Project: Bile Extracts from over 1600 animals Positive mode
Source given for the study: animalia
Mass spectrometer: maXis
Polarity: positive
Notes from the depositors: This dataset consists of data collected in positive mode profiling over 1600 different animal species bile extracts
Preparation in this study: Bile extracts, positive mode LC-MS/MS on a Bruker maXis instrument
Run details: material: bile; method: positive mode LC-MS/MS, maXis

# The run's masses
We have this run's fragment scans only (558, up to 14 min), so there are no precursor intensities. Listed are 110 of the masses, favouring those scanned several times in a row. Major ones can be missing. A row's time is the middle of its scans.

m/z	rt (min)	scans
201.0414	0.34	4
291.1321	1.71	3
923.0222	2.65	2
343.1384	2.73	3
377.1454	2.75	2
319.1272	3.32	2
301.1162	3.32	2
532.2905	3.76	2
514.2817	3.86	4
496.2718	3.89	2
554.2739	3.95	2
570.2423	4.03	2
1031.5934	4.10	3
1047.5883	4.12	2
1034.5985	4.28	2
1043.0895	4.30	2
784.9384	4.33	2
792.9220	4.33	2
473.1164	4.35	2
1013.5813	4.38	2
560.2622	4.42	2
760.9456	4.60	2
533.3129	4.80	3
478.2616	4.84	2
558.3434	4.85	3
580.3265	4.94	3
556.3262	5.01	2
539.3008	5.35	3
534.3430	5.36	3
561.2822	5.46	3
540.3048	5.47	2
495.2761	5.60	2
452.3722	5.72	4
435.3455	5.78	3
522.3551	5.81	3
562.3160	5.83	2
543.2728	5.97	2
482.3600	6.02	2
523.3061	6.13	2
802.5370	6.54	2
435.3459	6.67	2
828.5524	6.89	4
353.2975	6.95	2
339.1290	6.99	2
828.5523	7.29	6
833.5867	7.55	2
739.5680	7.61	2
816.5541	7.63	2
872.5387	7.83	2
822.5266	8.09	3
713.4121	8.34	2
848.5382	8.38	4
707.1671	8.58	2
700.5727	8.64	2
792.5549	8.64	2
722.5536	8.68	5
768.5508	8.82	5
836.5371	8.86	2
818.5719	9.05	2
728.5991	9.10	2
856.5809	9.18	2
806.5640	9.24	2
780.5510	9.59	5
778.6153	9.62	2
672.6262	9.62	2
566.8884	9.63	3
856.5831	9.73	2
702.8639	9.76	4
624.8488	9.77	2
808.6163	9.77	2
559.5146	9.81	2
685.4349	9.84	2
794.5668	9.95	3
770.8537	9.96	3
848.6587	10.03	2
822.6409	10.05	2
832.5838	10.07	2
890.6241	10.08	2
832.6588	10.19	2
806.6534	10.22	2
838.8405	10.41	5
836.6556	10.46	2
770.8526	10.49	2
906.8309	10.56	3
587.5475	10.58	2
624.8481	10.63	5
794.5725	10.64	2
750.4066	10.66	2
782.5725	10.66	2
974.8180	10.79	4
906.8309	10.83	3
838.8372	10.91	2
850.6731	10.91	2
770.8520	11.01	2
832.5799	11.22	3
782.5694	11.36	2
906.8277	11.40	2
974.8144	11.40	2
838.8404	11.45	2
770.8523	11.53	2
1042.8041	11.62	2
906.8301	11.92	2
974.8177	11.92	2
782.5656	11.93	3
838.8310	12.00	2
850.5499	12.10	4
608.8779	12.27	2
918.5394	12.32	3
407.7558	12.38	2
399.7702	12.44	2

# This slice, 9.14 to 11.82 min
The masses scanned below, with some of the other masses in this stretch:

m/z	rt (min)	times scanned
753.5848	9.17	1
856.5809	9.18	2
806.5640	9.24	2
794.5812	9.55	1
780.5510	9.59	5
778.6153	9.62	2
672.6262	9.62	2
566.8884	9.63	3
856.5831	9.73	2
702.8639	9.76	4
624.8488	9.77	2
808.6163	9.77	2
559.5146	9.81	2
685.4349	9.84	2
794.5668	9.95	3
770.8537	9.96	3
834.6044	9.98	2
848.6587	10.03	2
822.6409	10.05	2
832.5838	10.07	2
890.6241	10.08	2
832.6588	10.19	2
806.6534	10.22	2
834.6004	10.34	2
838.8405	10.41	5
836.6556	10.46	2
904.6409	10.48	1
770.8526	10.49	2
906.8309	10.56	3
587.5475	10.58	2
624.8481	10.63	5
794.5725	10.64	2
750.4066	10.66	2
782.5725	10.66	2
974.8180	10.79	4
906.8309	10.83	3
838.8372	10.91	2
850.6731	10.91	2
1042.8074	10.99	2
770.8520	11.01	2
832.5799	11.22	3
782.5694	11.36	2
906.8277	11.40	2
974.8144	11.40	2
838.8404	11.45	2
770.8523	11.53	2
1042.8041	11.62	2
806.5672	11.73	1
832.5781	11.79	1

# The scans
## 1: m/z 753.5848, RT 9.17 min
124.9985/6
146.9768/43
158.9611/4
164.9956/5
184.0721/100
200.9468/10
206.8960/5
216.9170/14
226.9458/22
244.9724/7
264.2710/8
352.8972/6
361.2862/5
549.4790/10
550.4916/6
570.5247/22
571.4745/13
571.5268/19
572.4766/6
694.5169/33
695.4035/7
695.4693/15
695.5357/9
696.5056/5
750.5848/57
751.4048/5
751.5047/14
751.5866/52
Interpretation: Best ion formula, uncertain: C41H83N2NaO6P+.

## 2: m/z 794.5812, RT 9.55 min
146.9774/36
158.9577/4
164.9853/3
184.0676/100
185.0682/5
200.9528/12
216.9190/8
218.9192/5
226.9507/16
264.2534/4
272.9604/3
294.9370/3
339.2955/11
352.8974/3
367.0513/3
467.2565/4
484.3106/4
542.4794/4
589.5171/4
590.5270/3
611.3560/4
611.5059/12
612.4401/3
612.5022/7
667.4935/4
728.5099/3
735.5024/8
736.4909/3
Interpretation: Best ion formula, uncertain: C44H85KNO8+. Another ion of the same compound would help confirm this. Much of the strong signal is not assigned to this ion.

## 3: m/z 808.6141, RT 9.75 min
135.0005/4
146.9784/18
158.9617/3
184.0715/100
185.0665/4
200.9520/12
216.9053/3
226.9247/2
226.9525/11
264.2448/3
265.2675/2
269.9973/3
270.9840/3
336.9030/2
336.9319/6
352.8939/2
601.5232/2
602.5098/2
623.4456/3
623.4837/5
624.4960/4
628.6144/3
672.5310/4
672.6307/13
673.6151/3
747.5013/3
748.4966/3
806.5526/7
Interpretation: Best ion formula, uncertain: C47H87NO7P+. This scan alone may not settle the call. (p = 0.72).
Fragment ions:
  672.6307 = C44H82NO3+
  624.4960 = C33H71NO7P+
  184.0715 = C5H15NO4P+

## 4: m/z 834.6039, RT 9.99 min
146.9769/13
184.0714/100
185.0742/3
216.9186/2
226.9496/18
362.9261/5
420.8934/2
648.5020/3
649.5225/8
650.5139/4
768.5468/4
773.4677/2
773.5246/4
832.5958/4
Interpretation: Likely the lipid PC 40:6 (C48H84NO8P, [M+H]+). This scan alone may not settle the call. (p = 0.73).
Fragment ions:
  649.5225 = C43H69O4+
  184.0714 = C5H15NO4P+

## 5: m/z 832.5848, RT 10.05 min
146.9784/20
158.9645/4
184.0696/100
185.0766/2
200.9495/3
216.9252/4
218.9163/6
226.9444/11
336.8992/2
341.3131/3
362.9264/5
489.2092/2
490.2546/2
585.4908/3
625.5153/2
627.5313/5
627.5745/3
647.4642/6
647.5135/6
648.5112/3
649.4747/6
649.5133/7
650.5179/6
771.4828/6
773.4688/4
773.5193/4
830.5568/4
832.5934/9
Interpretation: Best ion formula, uncertain: C48H83NO8P+.

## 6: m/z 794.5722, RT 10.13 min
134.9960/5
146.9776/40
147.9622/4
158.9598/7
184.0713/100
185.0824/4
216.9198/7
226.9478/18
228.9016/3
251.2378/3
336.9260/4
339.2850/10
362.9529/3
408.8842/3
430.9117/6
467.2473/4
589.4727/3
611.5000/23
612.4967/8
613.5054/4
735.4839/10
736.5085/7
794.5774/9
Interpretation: Best ion formula, uncertain: C45H81NO8P+.
Fragment ions:
  794.5774 = precursor
  184.0713 = C5H15NO4P+

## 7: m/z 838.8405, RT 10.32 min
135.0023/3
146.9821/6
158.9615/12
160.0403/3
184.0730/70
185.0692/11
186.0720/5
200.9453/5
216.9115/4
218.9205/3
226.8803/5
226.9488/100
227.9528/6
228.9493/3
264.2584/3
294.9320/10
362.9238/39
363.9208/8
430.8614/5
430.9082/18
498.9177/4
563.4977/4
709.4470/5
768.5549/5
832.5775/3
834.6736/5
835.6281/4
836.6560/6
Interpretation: Reads as salt cluster ion. This scan alone may not settle the call. (p = 0.88)

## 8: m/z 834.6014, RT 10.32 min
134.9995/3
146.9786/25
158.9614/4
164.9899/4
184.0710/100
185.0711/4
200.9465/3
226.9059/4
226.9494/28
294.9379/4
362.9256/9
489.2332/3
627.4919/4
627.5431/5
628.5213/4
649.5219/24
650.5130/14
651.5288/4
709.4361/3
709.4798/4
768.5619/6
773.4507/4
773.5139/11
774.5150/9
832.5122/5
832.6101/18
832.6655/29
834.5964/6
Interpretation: Likely the lipid PC 40:6 (C48H84NO8P, [M+H]+). (p = 0.81).
Fragment ions:
  834.5964 = precursor
  768.5619 = C47H79NO5P+
  709.4798 = C40H70O8P+

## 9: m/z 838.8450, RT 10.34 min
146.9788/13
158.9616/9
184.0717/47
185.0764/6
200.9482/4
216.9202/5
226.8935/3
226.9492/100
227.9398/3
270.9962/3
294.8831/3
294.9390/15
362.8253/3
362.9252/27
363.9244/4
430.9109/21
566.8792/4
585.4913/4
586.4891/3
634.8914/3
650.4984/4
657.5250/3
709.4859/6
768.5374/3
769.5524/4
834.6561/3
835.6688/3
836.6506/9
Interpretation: Probably not a sample metabolite as such: salt cluster ion, C12H8O20F6Na11+. This scan alone may not settle the call. (p = 0.88)

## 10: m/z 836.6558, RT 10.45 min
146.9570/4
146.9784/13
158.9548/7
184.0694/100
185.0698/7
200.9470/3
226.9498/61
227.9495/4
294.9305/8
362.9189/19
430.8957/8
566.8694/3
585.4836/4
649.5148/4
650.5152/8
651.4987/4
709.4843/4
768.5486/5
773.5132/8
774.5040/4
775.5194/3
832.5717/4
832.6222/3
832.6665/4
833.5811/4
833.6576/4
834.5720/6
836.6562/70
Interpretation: Best ion formula, uncertain: C49H91NO7P+. This scan alone may not settle the call.

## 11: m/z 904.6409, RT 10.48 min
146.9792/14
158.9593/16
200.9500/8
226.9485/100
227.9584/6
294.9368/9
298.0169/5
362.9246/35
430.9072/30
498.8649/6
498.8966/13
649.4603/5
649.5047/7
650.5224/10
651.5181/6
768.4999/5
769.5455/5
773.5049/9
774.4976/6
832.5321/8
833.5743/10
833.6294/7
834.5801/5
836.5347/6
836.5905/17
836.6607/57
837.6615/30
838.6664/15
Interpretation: Best ion formula, uncertain: C50H92NNaO9P+. Another ion of the same compound would help confirm this. Much of the strong signal is not assigned to this ion.

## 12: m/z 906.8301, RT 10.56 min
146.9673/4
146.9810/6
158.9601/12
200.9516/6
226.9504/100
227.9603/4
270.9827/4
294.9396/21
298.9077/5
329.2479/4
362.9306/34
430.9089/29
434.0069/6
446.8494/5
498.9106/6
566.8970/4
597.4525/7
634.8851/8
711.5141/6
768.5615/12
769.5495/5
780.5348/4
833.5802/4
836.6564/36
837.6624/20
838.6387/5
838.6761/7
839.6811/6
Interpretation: Reads as salt cluster ion. This scan alone may not settle the call. (p = 0.88)

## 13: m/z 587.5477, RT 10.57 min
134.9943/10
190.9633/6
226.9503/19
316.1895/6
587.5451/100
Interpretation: Reads as inorganic or metal-containing ion. This scan alone may not settle the call. (p = 0.78)

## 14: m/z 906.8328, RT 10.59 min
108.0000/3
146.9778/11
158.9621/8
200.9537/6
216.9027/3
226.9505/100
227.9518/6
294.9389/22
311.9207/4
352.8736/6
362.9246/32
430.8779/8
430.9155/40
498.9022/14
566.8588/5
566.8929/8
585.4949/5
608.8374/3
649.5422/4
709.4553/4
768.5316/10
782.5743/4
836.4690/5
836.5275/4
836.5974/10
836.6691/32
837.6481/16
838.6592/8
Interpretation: Probably not a sample metabolite as such: salt cluster ion, C13H13O26Na14+. This scan alone may not settle the call. (p = 0.88)

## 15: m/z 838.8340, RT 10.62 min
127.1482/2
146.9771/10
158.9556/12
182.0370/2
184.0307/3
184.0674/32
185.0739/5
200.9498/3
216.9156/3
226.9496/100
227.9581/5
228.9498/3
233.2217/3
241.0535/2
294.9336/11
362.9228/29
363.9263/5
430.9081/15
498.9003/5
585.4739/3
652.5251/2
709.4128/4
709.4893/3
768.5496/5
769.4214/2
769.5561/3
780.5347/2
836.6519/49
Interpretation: Reads as salt cluster ion. This scan alone may not settle the call. (p = 0.74)

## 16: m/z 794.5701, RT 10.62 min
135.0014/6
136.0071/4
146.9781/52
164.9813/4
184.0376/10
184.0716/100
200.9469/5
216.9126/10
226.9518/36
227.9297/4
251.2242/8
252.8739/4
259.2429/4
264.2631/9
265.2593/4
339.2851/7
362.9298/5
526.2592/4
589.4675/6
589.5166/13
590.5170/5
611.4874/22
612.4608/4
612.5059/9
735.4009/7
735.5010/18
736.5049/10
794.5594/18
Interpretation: Ion C45H81NO8P+, likely [M+H]+ of C45H80NO8P; structure open. (p = 0.74).
Fragment ions:
  794.5594 = precursor
  735.5010 = C42H72O8P+ loss of C3H9N
  612.5059 = C36H71NO4P+
  589.5166 = C38H69O4+
  184.0716 = C5H15NO4P+

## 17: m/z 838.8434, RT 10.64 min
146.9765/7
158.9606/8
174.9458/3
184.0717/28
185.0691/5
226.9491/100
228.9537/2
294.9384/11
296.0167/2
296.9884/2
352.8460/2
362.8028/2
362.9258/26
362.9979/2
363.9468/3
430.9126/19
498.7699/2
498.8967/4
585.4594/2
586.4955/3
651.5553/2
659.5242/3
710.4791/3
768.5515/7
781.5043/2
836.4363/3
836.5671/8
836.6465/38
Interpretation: Reads as salt cluster ion. (p = 0.89)

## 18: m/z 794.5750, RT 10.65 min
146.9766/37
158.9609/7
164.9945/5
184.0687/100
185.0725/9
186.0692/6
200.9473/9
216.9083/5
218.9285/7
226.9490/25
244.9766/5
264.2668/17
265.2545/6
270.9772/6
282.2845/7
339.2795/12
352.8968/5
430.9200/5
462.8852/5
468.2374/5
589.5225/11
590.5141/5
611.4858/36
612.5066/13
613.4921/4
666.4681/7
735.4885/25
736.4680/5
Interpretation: Best ion formula, uncertain: C45H81NO8P+. This scan alone may not settle the call. Much of the strong signal is not assigned to this ion.

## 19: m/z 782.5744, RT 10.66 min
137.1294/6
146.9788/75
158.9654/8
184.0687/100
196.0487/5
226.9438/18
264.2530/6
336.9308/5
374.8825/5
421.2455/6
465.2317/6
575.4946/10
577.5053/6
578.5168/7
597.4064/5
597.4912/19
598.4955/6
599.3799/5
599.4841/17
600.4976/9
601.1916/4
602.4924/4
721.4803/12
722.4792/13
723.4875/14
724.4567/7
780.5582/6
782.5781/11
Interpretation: Best ion formula, uncertain: C44H81NO8P+. This scan alone may not settle the call. Much of the strong signal is not assigned to this ion.

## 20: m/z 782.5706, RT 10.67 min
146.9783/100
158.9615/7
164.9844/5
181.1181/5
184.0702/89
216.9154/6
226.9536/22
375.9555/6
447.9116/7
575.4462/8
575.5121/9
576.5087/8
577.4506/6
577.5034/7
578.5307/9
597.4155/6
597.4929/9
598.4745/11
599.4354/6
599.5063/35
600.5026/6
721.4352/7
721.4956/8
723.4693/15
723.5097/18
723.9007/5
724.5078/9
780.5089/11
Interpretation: The ion is C42H82NNaO8P+. (p = 0.95). Likely class: Glycerophospholipids. This scan alone may not settle the call.
Fragment ions:
  599.5063 = C39H67O4+
  181.1181 = C9H18NaO2+

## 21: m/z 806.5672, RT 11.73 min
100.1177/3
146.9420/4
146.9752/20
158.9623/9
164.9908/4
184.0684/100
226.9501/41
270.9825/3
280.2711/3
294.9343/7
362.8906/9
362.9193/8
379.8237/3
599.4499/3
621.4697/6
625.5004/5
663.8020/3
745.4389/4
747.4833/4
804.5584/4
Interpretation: Best ion formula, uncertain: C46H81NO8P+. Much of the strong signal is not assigned to this ion.

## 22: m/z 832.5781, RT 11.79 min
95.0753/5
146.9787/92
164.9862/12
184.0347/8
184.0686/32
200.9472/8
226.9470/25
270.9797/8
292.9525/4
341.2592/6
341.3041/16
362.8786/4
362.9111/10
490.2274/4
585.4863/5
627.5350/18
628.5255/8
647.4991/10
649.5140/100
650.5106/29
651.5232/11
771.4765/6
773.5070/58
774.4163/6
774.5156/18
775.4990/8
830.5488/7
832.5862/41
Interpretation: Best ion formula, uncertain: C46H84NNaO8P+. (p = 0.76). Likely class: Glycerophospholipids. This scan alone may not settle the call.
Fragment ions:
  832.5862 = precursor
  773.5070 = C43H75NaO8P+ loss of C3H9N
  490.2274 = C24H38NNaO6P+
  341.3041 = C21H41O3+

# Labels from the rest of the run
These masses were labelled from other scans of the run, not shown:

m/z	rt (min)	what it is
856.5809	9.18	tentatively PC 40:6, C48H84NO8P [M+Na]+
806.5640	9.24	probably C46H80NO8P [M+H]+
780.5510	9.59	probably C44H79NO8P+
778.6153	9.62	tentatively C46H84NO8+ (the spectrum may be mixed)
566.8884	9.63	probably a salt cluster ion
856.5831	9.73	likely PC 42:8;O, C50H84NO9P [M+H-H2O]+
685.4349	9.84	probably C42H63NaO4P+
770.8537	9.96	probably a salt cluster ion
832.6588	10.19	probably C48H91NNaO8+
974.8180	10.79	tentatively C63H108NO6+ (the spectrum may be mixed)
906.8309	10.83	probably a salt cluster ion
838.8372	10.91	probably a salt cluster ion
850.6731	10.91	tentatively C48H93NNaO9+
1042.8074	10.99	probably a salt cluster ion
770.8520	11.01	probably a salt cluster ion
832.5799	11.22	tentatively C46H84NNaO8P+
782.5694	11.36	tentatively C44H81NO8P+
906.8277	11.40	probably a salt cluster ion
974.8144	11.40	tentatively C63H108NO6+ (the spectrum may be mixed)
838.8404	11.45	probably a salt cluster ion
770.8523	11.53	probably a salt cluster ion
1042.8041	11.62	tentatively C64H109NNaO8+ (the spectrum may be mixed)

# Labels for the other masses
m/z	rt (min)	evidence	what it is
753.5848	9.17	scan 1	tentatively C41H83N2NaO6P+
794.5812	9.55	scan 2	tentatively C44H85KNO8+ (the spectrum may be mixed)
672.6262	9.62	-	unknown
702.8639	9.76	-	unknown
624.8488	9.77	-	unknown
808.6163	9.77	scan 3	tentatively C47H87NO7P+
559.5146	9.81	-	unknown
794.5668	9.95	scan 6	tentatively C45H81NO8P+
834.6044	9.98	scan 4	likely PC 40:6, C48H84NO8P [M+H]+
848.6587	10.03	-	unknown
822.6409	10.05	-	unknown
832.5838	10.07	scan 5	tentatively C48H83NO8P+
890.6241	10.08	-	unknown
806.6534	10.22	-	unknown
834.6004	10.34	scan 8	likely PC 40:6, C48H84NO8P [M+H]+
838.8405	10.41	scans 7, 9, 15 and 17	probably a salt cluster ion
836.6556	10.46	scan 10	tentatively C49H91NO7P+
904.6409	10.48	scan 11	tentatively C50H92NNaO9P+ (the spectrum may be mixed)
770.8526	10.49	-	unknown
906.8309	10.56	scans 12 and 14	probably a salt cluster ion
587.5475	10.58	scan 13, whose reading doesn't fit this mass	unknown
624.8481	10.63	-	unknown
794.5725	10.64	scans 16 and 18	probably C45H80NO8P [M+H]+
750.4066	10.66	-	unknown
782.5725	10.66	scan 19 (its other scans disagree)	tentatively C44H81NO8P+ (the spectrum may be mixed)
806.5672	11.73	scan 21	tentatively C46H81NO8P+ (the spectrum may be mixed)
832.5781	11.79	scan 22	tentatively C46H84NNaO8P+